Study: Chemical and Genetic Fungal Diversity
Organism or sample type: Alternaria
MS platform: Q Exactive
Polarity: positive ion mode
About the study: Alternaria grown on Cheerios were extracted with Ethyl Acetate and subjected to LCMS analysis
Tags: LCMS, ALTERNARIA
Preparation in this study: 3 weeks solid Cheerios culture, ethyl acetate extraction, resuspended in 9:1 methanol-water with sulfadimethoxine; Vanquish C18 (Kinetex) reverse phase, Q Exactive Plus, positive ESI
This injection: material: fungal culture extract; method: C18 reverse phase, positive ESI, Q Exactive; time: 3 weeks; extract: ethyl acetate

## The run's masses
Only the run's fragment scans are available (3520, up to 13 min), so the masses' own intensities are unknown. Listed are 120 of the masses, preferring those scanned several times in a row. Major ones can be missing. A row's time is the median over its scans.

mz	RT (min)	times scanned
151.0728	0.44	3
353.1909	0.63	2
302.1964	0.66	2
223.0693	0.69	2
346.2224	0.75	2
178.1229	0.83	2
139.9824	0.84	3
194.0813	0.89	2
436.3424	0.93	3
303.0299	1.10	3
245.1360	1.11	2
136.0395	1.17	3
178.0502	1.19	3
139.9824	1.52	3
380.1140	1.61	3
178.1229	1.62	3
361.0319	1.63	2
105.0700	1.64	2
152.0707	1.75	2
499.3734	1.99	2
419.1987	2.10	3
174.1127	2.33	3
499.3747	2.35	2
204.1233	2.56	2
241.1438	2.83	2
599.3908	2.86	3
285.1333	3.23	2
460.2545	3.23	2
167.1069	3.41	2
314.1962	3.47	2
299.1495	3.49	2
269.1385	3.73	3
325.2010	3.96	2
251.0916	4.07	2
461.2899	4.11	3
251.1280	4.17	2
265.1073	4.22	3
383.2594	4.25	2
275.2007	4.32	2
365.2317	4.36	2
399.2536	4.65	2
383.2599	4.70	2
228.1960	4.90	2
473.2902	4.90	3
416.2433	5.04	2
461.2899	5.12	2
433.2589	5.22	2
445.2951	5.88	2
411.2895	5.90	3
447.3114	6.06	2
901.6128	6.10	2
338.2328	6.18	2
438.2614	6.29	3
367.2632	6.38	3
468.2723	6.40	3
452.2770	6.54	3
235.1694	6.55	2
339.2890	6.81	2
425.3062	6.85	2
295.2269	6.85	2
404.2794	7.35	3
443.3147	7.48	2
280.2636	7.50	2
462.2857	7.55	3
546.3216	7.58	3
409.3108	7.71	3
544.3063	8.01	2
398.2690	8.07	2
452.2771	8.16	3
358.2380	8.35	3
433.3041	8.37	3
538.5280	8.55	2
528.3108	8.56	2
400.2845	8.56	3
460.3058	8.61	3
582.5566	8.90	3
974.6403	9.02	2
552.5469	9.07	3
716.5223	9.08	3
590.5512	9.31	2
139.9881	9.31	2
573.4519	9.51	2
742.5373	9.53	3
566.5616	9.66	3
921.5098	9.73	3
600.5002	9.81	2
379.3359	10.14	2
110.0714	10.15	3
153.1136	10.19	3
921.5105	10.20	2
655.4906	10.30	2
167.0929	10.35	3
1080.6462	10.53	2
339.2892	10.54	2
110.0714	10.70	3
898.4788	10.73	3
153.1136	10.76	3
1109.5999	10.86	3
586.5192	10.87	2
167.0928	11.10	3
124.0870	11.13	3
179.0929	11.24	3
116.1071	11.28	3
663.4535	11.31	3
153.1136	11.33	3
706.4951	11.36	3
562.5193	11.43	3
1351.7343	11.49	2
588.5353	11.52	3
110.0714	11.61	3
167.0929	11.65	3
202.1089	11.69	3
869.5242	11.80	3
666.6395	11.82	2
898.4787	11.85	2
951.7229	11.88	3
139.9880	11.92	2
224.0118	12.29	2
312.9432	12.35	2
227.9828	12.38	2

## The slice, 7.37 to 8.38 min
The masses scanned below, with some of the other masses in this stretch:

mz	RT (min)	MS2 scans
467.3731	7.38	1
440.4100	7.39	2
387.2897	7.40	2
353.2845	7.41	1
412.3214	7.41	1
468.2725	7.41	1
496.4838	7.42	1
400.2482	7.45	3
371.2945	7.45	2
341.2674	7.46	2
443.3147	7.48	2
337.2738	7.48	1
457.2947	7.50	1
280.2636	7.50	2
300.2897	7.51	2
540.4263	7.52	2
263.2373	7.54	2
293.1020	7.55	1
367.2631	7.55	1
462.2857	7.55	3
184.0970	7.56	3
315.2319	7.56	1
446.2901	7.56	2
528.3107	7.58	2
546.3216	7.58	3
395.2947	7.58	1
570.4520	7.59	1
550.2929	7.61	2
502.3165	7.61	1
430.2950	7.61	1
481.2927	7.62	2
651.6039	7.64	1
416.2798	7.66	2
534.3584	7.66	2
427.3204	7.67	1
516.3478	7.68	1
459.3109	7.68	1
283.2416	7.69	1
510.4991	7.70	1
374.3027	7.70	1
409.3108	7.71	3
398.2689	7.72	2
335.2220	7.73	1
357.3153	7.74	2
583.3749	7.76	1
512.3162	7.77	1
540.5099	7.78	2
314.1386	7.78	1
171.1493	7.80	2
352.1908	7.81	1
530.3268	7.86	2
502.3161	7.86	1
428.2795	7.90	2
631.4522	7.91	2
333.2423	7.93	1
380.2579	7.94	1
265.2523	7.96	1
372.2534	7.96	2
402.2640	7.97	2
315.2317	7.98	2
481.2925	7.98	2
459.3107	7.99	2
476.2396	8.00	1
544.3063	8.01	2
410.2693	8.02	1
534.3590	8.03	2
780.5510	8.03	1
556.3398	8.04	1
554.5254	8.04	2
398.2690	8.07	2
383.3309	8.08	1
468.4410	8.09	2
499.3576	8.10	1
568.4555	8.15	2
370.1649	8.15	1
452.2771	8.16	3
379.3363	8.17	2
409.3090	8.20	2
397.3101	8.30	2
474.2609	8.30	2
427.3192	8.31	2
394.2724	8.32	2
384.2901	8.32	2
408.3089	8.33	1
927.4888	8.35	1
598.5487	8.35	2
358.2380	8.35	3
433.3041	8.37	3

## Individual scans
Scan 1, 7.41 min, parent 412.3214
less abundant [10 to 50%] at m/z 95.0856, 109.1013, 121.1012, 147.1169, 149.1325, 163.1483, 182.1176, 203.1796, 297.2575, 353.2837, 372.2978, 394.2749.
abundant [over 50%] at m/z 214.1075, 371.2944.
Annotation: Ion formula probably C27H42NO2+. This ion alone may not settle the call.
Fragment ions:
- 95.0856 C7H11+
- 109.1013 C8H13+
- 147.1169 C11H15+
- 149.1325 C11H17+
- 163.1483 C12H19+
- 182.1176 C10H16NO2+
- 203.1796 C15H23+
- 297.2575 C22H33+
- 353.2837 C25H37O+ (loss of C2H5NO)
- 371.2944 C25H39O2+ (loss of C2H3N)

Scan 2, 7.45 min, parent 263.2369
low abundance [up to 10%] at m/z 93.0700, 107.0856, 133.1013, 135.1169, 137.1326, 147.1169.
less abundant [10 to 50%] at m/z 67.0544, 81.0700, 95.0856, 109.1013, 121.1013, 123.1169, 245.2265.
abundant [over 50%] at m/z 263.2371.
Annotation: Composition C18H31O+; not identified further.
Fragment ions:
- 67.0544 C5H7+
- 81.0700 C6H9+
- 93.0700 C7H9+
- 95.0856 C7H11+
- 107.0856 C8H11+
- 109.1013 C8H13+
- 123.1169 C9H15+
- 133.1013 C10H13+
- 135.1169 C10H15+
- 137.1326 C10H17+
- 147.1169 C11H15+
- 245.2265 C18H29+ (loss of H2O)
- 263.2371 C18H31O+ (precursor)

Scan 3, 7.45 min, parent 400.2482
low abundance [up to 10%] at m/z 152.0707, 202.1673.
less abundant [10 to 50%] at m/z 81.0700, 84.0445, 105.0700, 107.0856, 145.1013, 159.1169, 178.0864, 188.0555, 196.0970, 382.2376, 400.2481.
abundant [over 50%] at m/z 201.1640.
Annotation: C24H33NO4, [M+H]+: Altersetin or an isomer (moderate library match). CC=CC=CC1C=CC2CC(C)CCC2C1(C)C(O)=C1C(=O)C(C(C)O)N=C1O The spectrum does not separate it from CC=CC=CC1C=CC2CC(C)CCC2C1(C)C(=O)c1c(O)[nH]c(C(C)O)c1O.
Fragment ions:
- 81.0700 C6H9+
- 84.0445 C4H6NO+
- 105.0700 C8H9+
- 107.0856 C8H11+
- 145.1013 C11H13+
- 152.0707 C8H10NO2+
- 159.1169 C12H15+
- 178.0864 C10H12NO2+
- 196.0970 C10H14NO3+
- 201.1640 C15H21+
- 382.2376 C24H32NO3+ (loss of H2O)
- 400.2481 C24H34NO4+ (precursor)

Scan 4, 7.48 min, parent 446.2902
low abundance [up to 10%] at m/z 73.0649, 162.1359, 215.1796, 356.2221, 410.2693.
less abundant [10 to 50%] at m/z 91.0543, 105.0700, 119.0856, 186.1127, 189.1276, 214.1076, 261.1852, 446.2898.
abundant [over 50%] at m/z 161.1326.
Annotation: Composition C26H40NO5+; not identified further.
Fragment ions:
- 73.0649 C4H9O+
- 91.0543 C7H7+
- 105.0700 C8H9+
- 119.0856 C9H11+
- 161.1326 C12H17+
- 186.1127 C9H16NO3+
- 189.1276 C13H17O+
- 214.1076 C10H16NO4+
- 215.1796 C16H23+
- 261.1852 C17H25O2+
- 356.2221 C22H30NO3+ (loss of C4H10O2)
- 410.2693 C26H36NO3+ (loss of 2 H2O)
- 446.2898 C26H40NO5+ (precursor)

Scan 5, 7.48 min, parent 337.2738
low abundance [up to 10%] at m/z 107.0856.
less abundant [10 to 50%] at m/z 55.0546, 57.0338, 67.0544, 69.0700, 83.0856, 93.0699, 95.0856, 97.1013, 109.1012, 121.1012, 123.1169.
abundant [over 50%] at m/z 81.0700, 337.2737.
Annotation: Composition C21H37O3+; not identified further.
Fragment ions:
- 55.0546 C4H7+
- 57.0338 C3H5O+
- 67.0544 C5H7+
- 69.0700 C5H9+
- 81.0700 C6H9+
- 83.0856 C6H11+
- 93.0699 C7H9+
- 95.0856 C7H11+
- 97.1013 C7H13+
- 107.0856 C8H11+
- 109.1012 C8H13+
- 123.1169 C9H15+
- 337.2737 C21H37O3+ (precursor)

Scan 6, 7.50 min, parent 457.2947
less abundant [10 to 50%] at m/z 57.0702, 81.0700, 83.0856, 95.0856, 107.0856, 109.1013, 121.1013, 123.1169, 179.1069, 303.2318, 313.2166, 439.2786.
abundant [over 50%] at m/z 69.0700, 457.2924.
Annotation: Ion C26H42NaO5+; neutral C26H42O5, RDBE 6; structure open.
Fragment ions:
- 57.0702 C4H9+
- 69.0700 C5H9+
- 81.0700 C6H9+
- 83.0856 C6H11+
- 95.0856 C7H11+
- 107.0856 C8H11+
- 109.1013 C8H13+
- 123.1169 C9H15+
- 179.1069 C11H15O2+
- 303.2318 C20H31O2+
- 313.2166 C21H29O2+
- 457.2924 C26H42NaO5+ (precursor)

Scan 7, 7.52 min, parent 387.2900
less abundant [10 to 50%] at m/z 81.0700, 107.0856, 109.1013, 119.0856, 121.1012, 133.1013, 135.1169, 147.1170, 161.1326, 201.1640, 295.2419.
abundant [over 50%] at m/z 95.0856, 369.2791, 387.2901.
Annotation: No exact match. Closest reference: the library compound, CC(=CCCC(C)C1CCC2(C)C3=CCC4C(C)(C)C(=O)CCC4(C)C3CCC12C)C(=O)O ([M+H]+ 455.3520), shifted by -68.0626 (-C5H8). Formula C25H38O3, [M+H]+. Most simply a prenyl unit removed, position undetermined. The link is tentative.
Fragment ions:
- 81.0700 C6H9+
- 95.0856 C7H11+
- 107.0856 C8H11+
- 109.1013 C8H13+
- 119.0856 C9H11+
- 133.1013 C10H13+
- 135.1169 C10H15+
- 147.1170 C11H15+
- 161.1326 C12H17+
- 201.1640 C15H21+
- 369.2791 C25H37O2+ (loss of H2O)
- 387.2901 C25H39O3+ (precursor)

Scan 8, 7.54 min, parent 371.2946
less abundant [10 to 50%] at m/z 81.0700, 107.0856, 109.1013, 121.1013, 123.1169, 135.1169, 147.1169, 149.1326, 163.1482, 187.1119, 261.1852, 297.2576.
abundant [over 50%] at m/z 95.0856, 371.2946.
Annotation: Composition C25H39O2+; not identified further.
Fragment ions:
- 81.0700 C6H9+
- 95.0856 C7H11+
- 107.0856 C8H11+
- 109.1013 C8H13+
- 123.1169 C9H15+
- 135.1169 C10H15+
- 147.1169 C11H15+
- 149.1326 C11H17+
- 163.1482 C12H19+
- 187.1119 C13H15O+
- 261.1852 C17H25O2+
- 297.2576 C22H33+ (loss of C3H6O2)
- 371.2946 C25H39O2+ (precursor)

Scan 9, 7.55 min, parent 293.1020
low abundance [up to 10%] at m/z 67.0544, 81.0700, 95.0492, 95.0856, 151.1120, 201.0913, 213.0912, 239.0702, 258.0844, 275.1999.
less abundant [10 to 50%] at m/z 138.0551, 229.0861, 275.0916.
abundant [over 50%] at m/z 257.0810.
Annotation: Formula C15H16O6, ion [M+H]+. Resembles Altenuene (Oc1cc(OC)cc2c1C(=O)OC1(C)CC(O)C(O)C=C21) but not peak for peak; possibly an isomer.
Fragment ions:
- 201.0913 C13H13O2+ (loss of C2H4O4)
- 213.0912 C14H13O2+ (loss of CH4O4)
- 229.0861 C14H13O3+ (loss of CH2O2 + H2O)
- 239.0702 C15H11O3+ (loss of 3 H2O)
- 257.0810 C15H13O4+ (loss of 2 H2O)
- 275.0916 C15H15O5+ (loss of H2O)

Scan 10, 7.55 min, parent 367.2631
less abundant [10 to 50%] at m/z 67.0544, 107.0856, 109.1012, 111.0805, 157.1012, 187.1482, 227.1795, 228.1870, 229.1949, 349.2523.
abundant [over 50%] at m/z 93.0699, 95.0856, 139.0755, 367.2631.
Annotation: Composition C25H35O2+; not identified further.
Fragment ions:
- 67.0544 C5H7+
- 93.0699 C7H9+
- 95.0856 C7H11+
- 107.0856 C8H11+
- 109.1012 C8H13+
- 111.0805 C7H11O+
- 139.0755 C8H11O2+
- 157.1012 C12H13+
- 187.1482 C14H19+
- 227.1795 C17H23+
- 228.1870 C17H24+•
- 229.1949 C17H25+
- 349.2523 C25H33O+ (loss of H2O)
- 367.2631 C25H35O2+ (precursor)

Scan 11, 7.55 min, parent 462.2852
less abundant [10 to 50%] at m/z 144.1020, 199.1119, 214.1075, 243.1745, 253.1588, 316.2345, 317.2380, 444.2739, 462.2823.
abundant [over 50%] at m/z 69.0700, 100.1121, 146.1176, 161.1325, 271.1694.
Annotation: Composition C26H40NO6+; not identified further.
Fragment ions:
- 69.0700 C5H9+
- 100.1121 C6H14N+
- 144.1020 C7H14NO2+
- 146.1176 C7H16NO2+
- 161.1325 C12H17+
- 199.1119 C14H15O+
- 214.1075 C10H16NO4+
- 243.1745 C17H23O+
- 253.1588 C18H21O+
- 271.1694 C18H23O2+
- 444.2739 C26H38NO5+ (loss of H2O)
- 462.2823 C26H40NO6+ (precursor)

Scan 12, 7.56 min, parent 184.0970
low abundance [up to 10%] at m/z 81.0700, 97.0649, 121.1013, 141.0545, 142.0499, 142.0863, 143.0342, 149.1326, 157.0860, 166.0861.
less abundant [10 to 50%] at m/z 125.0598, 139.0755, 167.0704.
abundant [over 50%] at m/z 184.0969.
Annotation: Likely formula C9H13NO3 ([M+H]+, ion C9H14NO3+).
Fragment ions:
- 81.0700 C6H9+
- 97.0649 C6H9O+ (loss of C3H5NO2)
- 125.0598 C7H9O2+ (loss of C2H5NO)
- 139.0755 C8H11O2+ (loss of CH3NO)
- 141.0545 C7H9O3+ (loss of C2H5N)
- 142.0499 C6H8NO3+ (loss of C3H6)
- 142.0863 C7H12NO2+ (loss of C2H2O)
- 157.0860 C8H13O3+ (loss of HCN)
- 166.0861 C9H12NO2+ (loss of H2O)
- 167.0704 C9H11O3+ (loss of NH3)
- 184.0969 C9H14NO3+ (precursor)
Chance of each structure for C9H13NO3 [M+H]+:
- 3-Aipta, CC(=O)C1=C(O)C(C(C)C)NC1=O (15%)
- something else (85%)

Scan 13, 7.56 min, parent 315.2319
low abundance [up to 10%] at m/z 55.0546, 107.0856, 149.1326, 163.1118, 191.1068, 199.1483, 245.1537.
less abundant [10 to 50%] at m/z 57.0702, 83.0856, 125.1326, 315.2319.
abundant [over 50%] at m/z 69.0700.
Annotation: Composition C21H31O2+; not identified further.
Fragment ions:
- 57.0702 C4H9+
- 69.0700 C5H9+
- 83.0856 C6H11+
- 125.1326 C9H17+
- 149.1326 C11H17+
- 191.1068 C12H15O2+
- 245.1537 C16H21O2+ (loss of C5H10)
- 315.2319 C21H31O2+ (precursor)

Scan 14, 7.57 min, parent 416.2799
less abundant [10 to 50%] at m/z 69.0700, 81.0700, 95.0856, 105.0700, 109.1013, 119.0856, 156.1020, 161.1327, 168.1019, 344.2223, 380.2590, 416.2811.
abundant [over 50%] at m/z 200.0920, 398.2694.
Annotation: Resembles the [M+H]+ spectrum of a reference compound (CCC(C)c1c(O)c(C(=O)C2C3C(C)CC(C)CC3C=CC2C2(C)OC2C)c(O)n1C, m/z 430.2952); the precursor differs by -CH2. Formula C25H37NO4, [M+H]+. The scaffold is a hypothesis.
Fragment ions:
- 69.0700 C5H9+
- 81.0700 C6H9+
- 95.0856 C7H11+
- 105.0700 C8H9+
- 109.1013 C8H13+
- 119.0856 C9H11+
- 156.1020 C8H14NO2+
- 161.1327 C12H17+
- 168.1019 C9H14NO2+
- 200.0920 C9H14NO4+
- 344.2223 C21H30NO3+ (loss of C4H8O)
- 380.2590 C25H34NO2+ (loss of 2 H2O)
- 398.2694 C25H36NO3+ (loss of H2O)
- 416.2811 C25H38NO4+ (precursor)

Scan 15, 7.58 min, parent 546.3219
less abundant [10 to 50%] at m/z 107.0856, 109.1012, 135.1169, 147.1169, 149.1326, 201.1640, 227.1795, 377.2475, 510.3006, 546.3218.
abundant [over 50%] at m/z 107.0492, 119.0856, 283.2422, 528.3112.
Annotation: Composition C34H44NO5+; not identified further.
Fragment ions:
- 107.0492 C7H7O+
- 107.0856 C8H11+
- 109.1012 C8H13+
- 119.0856 C9H11+
- 135.1169 C10H15+
- 147.1169 C11H15+
- 149.1326 C11H17+
- 201.1640 C15H21+
- 227.1795 C17H23+
- 283.2422 C21H31+
- 377.2475 C26H33O2+
- 510.3006 C34H40NO3+ (loss of 2 H2O)
- 528.3112 C34H42NO4+ (loss of H2O)
- 546.3218 C34H44NO5+ (precursor)

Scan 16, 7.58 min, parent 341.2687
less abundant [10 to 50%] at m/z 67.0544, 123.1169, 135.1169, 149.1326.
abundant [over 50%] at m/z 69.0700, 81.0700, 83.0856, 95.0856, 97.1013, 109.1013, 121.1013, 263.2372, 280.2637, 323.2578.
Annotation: Composition C20H37O4+; not identified further.
Fragment ions:
- 67.0544 C5H7+
- 69.0700 C5H9+
- 81.0700 C6H9+
- 83.0856 C6H11+
- 95.0856 C7H11+
- 97.1013 C7H13+
- 109.1013 C8H13+
- 123.1169 C9H15+
- 135.1169 C10H15+
- 149.1326 C11H17+
- 263.2372 C18H31O+ (loss of C2H6O3)
- 323.2578 C20H35O3+ (loss of H2O)

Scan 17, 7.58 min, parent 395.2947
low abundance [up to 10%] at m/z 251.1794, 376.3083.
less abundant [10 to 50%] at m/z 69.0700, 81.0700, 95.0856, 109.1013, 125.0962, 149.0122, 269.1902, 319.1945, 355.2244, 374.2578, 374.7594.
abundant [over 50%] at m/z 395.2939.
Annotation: Low-mass fragments fit 125.0962 C8H13O+, 109.1013 C8H13+, 95.0856 C7H11+, 81.0700 C6H9+, 69.0700 C5H9+.

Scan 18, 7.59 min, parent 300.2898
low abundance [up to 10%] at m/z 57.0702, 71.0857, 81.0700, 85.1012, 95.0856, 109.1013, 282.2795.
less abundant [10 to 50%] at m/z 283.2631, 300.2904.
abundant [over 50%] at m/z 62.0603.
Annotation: Neutral formula C18H37NO2 ([M+H]+); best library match Palmitoylethanolamide, SMILES CCCCCCCCCCCCCCCC(=O)NCCO. Chain, branch and double-bond positions are not determined.
Fragment ions:
- 57.0702 C4H9+
- 62.0603 C2H8NO+
- 71.0857 C5H11+
- 81.0700 C6H9+
- 85.1012 C6H13+
- 95.0856 C7H11+
- 109.1013 C8H13+
- 282.2795 C18H36NO+ (loss of H2O)
- 283.2631 C18H35O2+ (loss of NH3)
- 300.2904 C18H38NO2+ (precursor)

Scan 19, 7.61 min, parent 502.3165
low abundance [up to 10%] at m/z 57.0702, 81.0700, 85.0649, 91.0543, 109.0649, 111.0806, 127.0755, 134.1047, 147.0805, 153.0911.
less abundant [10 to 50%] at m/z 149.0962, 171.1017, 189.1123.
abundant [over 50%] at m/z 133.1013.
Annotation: Level 3: C29H40O6 | [M+NH4]+ | CCCc1ccc(C2OC(C(O)CO)C3OC(c4ccc(CCC)cc4)OC(CCC)C3O2)cc1 or isomer.
Fragment ions:
- 85.0649 C5H9O+
- 91.0543 C7H7+
- 109.0649 C7H9O+
- 133.1013 C10H13+
- 147.0805 C10H11O+
- 149.0962 C10H13O+
- 153.0911 C9H13O2+
- 171.1017 C9H15O3+
- 189.1123 C9H17O4+

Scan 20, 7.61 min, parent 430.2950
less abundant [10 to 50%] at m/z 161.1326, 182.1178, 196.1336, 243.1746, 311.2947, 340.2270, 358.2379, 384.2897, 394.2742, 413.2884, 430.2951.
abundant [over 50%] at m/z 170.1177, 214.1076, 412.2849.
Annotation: [M+H]+ of C26H39NO4; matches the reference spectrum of C12C(C)CC(C)CC1C=CC(C1(C)OC1C)C2C(=O)c1c(O)c(C(C)CC)n(C)c1O.
Fragment ions:
- 161.1326 C12H17+
- 170.1177 C9H16NO2+ (piece *c1c(O)c(C(C)CC)n(C)c1O)
- 182.1178 C10H16NO2+
- 196.1336 C11H18NO2+
- 214.1076 C10H16NO4+
- 243.1746 C17H23O+
- 340.2270 C22H30NO2+ (loss of C4H10O2)
- 358.2379 C22H32NO3+ (piece *C1C=CC2CC(C)CC(C)C2C1C(=O)c1c(O)c(C(C)CC)n(C)c1O)
- 384.2897 C25H38NO2+ (loss of CH2O2)
- 394.2742 C26H36NO2+ (loss of 2 H2O)
- 412.2849 C26H38NO3+ (loss of H2O)
- 430.2951 C26H40NO4+ (precursor)

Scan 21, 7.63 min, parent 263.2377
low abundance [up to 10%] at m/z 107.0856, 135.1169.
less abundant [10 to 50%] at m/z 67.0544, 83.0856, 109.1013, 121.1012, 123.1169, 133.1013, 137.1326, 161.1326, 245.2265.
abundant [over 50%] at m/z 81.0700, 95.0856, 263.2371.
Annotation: Composition C18H31O+; not identified further.
Fragment ions:
- 67.0544 C5H7+
- 81.0700 C6H9+
- 83.0856 C6H11+
- 95.0856 C7H11+
- 107.0856 C8H11+
- 109.1013 C8H13+
- 123.1169 C9H15+
- 133.1013 C10H13+
- 135.1169 C10H15+
- 137.1326 C10H17+
- 161.1326 C12H17+
- 245.2265 C18H29+ (loss of H2O)
- 263.2371 C18H31O+ (precursor)

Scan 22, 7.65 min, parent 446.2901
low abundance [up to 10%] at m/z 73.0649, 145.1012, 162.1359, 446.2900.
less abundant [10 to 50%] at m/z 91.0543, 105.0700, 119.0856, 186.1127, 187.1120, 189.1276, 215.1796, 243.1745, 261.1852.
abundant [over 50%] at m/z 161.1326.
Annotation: Composition C26H40NO5+; not identified further.
Fragment ions:
- 73.0649 C4H9O+
- 91.0543 C7H7+
- 105.0700 C8H9+
- 119.0856 C9H11+
- 145.1012 C11H13+
- 161.1326 C12H17+
- 186.1127 C9H16NO3+
- 187.1120 C13H15O+
- 189.1276 C13H17O+
- 215.1796 C16H23+
- 243.1745 C17H23O+
- 261.1852 C17H25O2+
- 446.2900 C26H40NO5+ (precursor)

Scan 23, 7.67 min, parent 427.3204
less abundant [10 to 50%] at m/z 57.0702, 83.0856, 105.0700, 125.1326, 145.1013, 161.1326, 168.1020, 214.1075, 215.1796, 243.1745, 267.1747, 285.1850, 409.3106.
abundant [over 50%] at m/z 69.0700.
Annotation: Composition C28H43O3+; not identified further.
Fragment ions:
- 57.0702 C4H9+
- 69.0700 C5H9+
- 83.0856 C6H11+
- 105.0700 C8H9+
- 125.1326 C9H17+
- 145.1013 C11H13+
- 161.1326 C12H17+
- 215.1796 C16H23+
- 243.1745 C17H23O+
- 267.1747 C19H23O+
- 285.1850 C19H25O2+
- 409.3106 C28H41O2+ (loss of H2O)

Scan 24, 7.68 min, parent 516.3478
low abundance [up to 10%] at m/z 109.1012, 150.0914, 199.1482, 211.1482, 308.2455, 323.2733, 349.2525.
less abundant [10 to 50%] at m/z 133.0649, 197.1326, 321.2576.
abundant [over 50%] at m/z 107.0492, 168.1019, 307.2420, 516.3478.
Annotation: The ion is best explained as C34H46NO3+.
Fragment ions:
- 107.0492 C7H7O+
- 109.1012 C8H13+
- 133.0649 C9H9O+
- 150.0914 C9H12NO+
- 168.1019 C9H14NO2+
- 197.1326 C15H17+
- 199.1482 C15H19+
- 211.1482 C16H19+
- 307.2420 C23H31+
- 321.2576 C24H33+
- 323.2733 C24H35+
- 349.2525 C25H33O+
- 516.3478 C34H46NO3+ (precursor)

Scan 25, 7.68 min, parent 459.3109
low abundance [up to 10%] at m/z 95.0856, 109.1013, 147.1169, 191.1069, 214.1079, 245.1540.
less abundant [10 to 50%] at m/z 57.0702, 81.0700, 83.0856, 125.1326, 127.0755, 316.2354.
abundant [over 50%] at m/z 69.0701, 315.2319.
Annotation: Composition C28H43O5+; not identified further.
Fragment ions:
- 57.0702 C4H9+
- 69.0701 C5H9+
- 81.0700 C6H9+
- 83.0856 C6H11+
- 95.0856 C7H11+
- 109.1013 C8H13+
- 125.1326 C9H17+
- 127.0755 C7H11O2+
- 147.1169 C11H15+
- 191.1069 C12H15O2+
- 245.1540 C16H21O2+
- 315.2319 C21H31O2+

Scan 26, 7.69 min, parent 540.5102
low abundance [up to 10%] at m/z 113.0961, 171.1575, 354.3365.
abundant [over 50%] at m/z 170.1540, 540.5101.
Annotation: Ion formula probably C32H66N3O3+.
Fragment ions:
- 113.0961 C7H13O+
- 170.1540 C10H20NO+
- 354.3365 C22H44NO2+
- 540.5101 C32H66N3O3+ (precursor)

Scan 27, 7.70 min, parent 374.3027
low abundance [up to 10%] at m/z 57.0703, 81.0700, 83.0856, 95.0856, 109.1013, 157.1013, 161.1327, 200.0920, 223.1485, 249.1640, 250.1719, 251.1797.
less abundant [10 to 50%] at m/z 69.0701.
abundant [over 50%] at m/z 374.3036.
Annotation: Composition C22H41NNaO2+; not identified further. This ion alone may not settle the call.
Fragment ions:
- 57.0703 C4H9+
- 69.0701 C5H9+
- 81.0700 C6H9+
- 83.0856 C6H11+
- 95.0856 C7H11+
- 109.1013 C8H13+
- 157.1013 C12H13+
- 161.1327 C12H17+
- 374.3036 C22H41NNaO2+ (precursor)

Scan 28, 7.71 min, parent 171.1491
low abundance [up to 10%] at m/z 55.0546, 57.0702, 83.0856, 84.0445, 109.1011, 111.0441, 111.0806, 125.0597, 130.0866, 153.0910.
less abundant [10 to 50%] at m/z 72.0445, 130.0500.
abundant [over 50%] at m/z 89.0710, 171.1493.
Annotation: Likely formula C9H18N2O ([M+H]+, ion C9H19N2O+).
Fragment ions:
- 55.0546 C4H7+
- 57.0702 C4H9+
- 72.0445 C3H6NO+ (loss of C6H13N)
- 83.0856 C6H11+ (loss of C3H8N2O)
- 84.0445 C4H6NO+ (loss of C5H13N)
- 89.0710 C3H9N2O+ (loss of C6H10)
- 109.1011 C8H13+ (loss of CH6N2O)
- 171.1493 C9H19N2O+ (precursor)
Chance of each structure for C9H18N2O [M+H]+:
- 3-Cyclohexyl-1,1-dimethylurea, CN(C)C(=O)NC1CCCCC1 (14%)
- something else (86%)

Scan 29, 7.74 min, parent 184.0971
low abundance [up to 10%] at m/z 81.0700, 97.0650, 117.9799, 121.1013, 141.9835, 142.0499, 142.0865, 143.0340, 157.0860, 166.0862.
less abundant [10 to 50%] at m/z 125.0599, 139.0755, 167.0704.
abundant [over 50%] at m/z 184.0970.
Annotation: Composition C9H14NO3+; not identified further.
Fragment ions:
- 81.0700 C6H9+
- 97.0650 C6H9O+ (loss of C3H5NO2)
- 125.0599 C7H9O2+ (loss of C2H5NO)
- 139.0755 C8H11O2+ (loss of CH3NO)
- 142.0499 C6H8NO3+ (loss of C3H6)
- 142.0865 C7H12NO2+ (loss of C2H2O)
- 157.0860 C8H13O3+ (loss of HCN)
- 166.0862 C9H12NO2+ (loss of H2O)
- 167.0704 C9H11O3+ (loss of NH3)
- 184.0970 C9H14NO3+ (precursor)

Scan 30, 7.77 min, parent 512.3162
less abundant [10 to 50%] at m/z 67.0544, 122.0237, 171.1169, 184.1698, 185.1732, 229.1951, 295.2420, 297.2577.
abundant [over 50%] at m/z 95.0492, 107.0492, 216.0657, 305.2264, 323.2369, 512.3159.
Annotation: Composition C34H42NO3+; not identified further.
Fragment ions:
- 67.0544 C5H7+
- 95.0492 C6H7O+
- 107.0492 C7H7O+
- 122.0237 C6H4NO2+
- 171.1169 C13H15+
- 184.1698 C11H22NO+
- 216.0657 C12H10NO3+
- 229.1951 C17H25+
- 295.2420 C22H31+
- 297.2577 C22H33+
- 305.2264 C23H29+
- 323.2369 C23H31O+
- 512.3159 C34H42NO3+ (precursor)

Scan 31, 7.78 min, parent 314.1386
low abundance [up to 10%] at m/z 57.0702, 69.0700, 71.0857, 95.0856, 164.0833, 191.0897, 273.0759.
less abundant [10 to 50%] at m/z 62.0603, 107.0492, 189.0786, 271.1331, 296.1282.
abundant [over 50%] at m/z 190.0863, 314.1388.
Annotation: Composition C18H20NO4+; not identified further.
Fragment ions:
- 57.0702 C4H9+
- 62.0603 C2H8NO+
- 69.0700 C5H9+
- 71.0857 C5H11+
- 95.0856 C7H11+
- 107.0492 C7H7O+
- 189.0786 C11H11NO2+•
- 190.0863 C11H12NO2+
- 271.1331 C17H19O3+ (loss of HNCO)
- 296.1282 C18H18NO3+ (loss of H2O)
- 314.1388 C18H20NO4+ (precursor)

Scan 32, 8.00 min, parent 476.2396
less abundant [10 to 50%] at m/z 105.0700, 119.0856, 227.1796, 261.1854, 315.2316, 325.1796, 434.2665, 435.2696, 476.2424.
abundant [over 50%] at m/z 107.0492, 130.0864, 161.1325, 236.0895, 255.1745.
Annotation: Ion formula probably C24H34N3O7+. This ion alone may not settle the call.
Fragment ions:
- 105.0700 C8H9+
- 107.0492 C7H7O+
- 119.0856 C9H11+
- 130.0864 C6H12NO2+
- 161.1325 C12H17+
- 227.1796 C17H23+
- 255.1745 C18H23O+
- 261.1854 C17H25O2+
- 315.2316 C21H31O2+
- 325.1796 C21H25O3+
- 476.2424 C24H34N3O7+ (precursor)

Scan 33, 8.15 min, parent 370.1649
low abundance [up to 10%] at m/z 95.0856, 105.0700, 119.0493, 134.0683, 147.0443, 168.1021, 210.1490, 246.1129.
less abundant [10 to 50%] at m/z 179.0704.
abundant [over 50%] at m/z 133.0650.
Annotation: Ion formula probably C21H24NO5+.
Fragment ions:
- 119.0493 C8H7O+
- 133.0650 C9H9O+
- 147.0443 C9H7O2+
- 179.0704 C10H11O3+

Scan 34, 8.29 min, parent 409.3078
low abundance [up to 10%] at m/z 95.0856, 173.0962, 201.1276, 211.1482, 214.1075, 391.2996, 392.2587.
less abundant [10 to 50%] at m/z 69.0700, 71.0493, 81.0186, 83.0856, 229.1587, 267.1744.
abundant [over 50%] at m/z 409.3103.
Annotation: Low-mass fragments fit 95.0856 C7H11+, 83.0856 C6H11+, 71.0493 C4H7O+, 69.0700 C5H9+.

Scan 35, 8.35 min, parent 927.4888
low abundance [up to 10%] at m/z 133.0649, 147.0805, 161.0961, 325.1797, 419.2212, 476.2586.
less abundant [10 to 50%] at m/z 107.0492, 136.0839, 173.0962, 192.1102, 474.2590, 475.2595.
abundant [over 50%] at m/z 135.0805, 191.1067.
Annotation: [M+NH4]+ of C57H64O10; best candidate, uncertain: CC(C)(c1ccc(OCC(O)COc2ccc(C(C)(C)c3ccc(OCC4CO4)cc3)cc2)cc1)c1ccc(OCC(O)COc2ccc(C(C)(C)c3ccc(OCC4CO4)cc3)cc2)cc1. What was isolated is the M+1 isotope of that ion.

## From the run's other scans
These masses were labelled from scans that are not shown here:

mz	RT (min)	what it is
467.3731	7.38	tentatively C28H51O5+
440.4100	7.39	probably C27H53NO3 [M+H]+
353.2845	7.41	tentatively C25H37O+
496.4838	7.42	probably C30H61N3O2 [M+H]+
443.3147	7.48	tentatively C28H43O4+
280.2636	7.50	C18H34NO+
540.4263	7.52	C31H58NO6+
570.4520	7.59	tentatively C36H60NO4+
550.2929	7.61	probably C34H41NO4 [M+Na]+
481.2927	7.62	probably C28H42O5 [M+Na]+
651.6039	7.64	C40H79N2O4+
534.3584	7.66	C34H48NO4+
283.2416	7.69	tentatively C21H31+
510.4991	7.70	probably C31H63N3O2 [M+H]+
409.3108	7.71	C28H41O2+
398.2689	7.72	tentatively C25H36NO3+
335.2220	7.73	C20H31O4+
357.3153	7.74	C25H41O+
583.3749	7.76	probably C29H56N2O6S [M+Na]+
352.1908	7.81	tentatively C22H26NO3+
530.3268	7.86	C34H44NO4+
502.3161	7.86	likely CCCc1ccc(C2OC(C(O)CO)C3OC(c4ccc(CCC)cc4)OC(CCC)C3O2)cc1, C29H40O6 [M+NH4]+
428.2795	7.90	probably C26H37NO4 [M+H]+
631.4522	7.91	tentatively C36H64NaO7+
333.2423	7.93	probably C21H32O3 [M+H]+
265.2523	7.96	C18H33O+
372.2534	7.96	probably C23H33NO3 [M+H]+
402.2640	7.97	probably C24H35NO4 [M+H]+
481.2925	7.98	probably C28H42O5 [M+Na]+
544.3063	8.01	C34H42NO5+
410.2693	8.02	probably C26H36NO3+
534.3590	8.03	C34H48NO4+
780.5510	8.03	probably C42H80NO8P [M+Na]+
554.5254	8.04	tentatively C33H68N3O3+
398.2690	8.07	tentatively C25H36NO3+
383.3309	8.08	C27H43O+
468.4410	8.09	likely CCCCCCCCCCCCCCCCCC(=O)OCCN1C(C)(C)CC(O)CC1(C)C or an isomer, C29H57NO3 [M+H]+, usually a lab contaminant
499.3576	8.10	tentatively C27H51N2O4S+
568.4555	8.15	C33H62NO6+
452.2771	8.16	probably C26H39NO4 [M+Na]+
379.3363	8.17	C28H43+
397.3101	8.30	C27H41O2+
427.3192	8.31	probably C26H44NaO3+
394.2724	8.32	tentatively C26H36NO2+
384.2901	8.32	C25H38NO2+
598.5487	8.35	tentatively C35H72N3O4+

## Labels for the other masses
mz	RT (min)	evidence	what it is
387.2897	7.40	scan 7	probably C25H38O3 [M+H]+
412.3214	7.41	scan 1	tentatively C27H42NO2+
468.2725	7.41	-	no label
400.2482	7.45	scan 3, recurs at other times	tentatively Altersetin or an isomer, C24H33NO4 [M+H]+ (perhaps background, or a peak's tail)
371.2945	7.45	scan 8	C25H39O2+
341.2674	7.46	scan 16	C20H37O4+
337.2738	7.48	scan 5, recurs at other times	C21H37O3+ (perhaps background, or a peak's tail)
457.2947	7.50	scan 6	C26H42NaO5+
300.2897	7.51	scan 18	putatively Palmitoylethanolamide or an isomer, C18H37NO2 [M+H]+
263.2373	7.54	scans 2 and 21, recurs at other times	C18H31O+ (perhaps background, or a peak's tail)
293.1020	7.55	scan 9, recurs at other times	tentatively Altenuene or an isomer, C15H16O6 [M+H]+ (perhaps background, or a peak's tail)
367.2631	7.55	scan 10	C25H35O2+
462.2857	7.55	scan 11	C26H40NO6+
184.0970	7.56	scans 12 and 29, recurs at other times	probably C9H13NO3 [M+H]+ (perhaps background, or a peak's tail)
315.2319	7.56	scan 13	C21H31O2+
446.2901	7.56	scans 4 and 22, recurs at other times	C26H40NO5+ (perhaps background, or a peak's tail)
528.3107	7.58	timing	probably [M+H]+ of the molecule that gives 550.2929 (C34H41NO4)
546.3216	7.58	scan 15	C34H44NO5+
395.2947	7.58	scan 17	no label
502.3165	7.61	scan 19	tentatively CCCc1ccc(C2OC(C(O)CO)C3OC(c4ccc(CCC)cc4)OC(CCC)C3O2)cc1 or an isomer, C29H40O6 [M+NH4]+
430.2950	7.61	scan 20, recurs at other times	putatively CCC(C)c1c(O)c(C(=O)C2C3C(C)CC(C)CC3C=CC2C2(C)OC2C)c(O)n1C, C26H39NO4 [M+H]+ (perhaps background, or a peak's tail)
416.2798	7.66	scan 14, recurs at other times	probably C25H37NO4 [M+H]+ (perhaps background, or a peak's tail)
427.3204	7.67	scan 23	C28H43O3+
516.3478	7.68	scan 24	C34H46NO3+
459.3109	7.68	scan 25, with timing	probably [M+H]+ of the molecule that gives 481.2927 (C28H42O5)
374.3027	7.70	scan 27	probably C22H41NNaO2+
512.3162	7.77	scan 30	C34H42NO3+
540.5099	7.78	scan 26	tentatively C32H66N3O3+
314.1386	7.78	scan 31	C18H20NO4+
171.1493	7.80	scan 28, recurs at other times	probably C9H18N2O [M+H]+ (perhaps background, or a peak's tail)
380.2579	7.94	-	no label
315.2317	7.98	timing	probably [M+H-H2O]+ of the molecule that gives 333.2423 (C21H32O3)
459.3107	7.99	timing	probably [M+H]+ of the molecule that gives 481.2925 (C28H42O5)
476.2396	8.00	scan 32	tentatively C24H34N3O7+
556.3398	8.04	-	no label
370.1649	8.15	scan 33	tentatively C21H24NO5+
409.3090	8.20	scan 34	no label
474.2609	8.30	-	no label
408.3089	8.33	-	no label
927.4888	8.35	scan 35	perhaps an isotope peak of C57H68NO10+
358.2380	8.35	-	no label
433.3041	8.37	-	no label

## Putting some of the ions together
- At 7.61 min, 2 masses probably come from one molecule, C34H41NO4: 550.2929 [M+Na]+ and 528.3107 [M+H]+.
- At 7.62 min, 2 masses probably come from one molecule, C28H42O5: 481.2927 [M+Na]+ and 459.3109 [M+H]+.
- At 7.93 min, 2 masses probably come from one molecule, C21H32O3: 333.2423 [M+H]+ and 315.2317 [M+H-H2O]+.
- At 7.98 min, 2 masses probably come from one molecule, C28H42O5: 481.2925 [M+Na]+ and 459.3107 [M+H]+.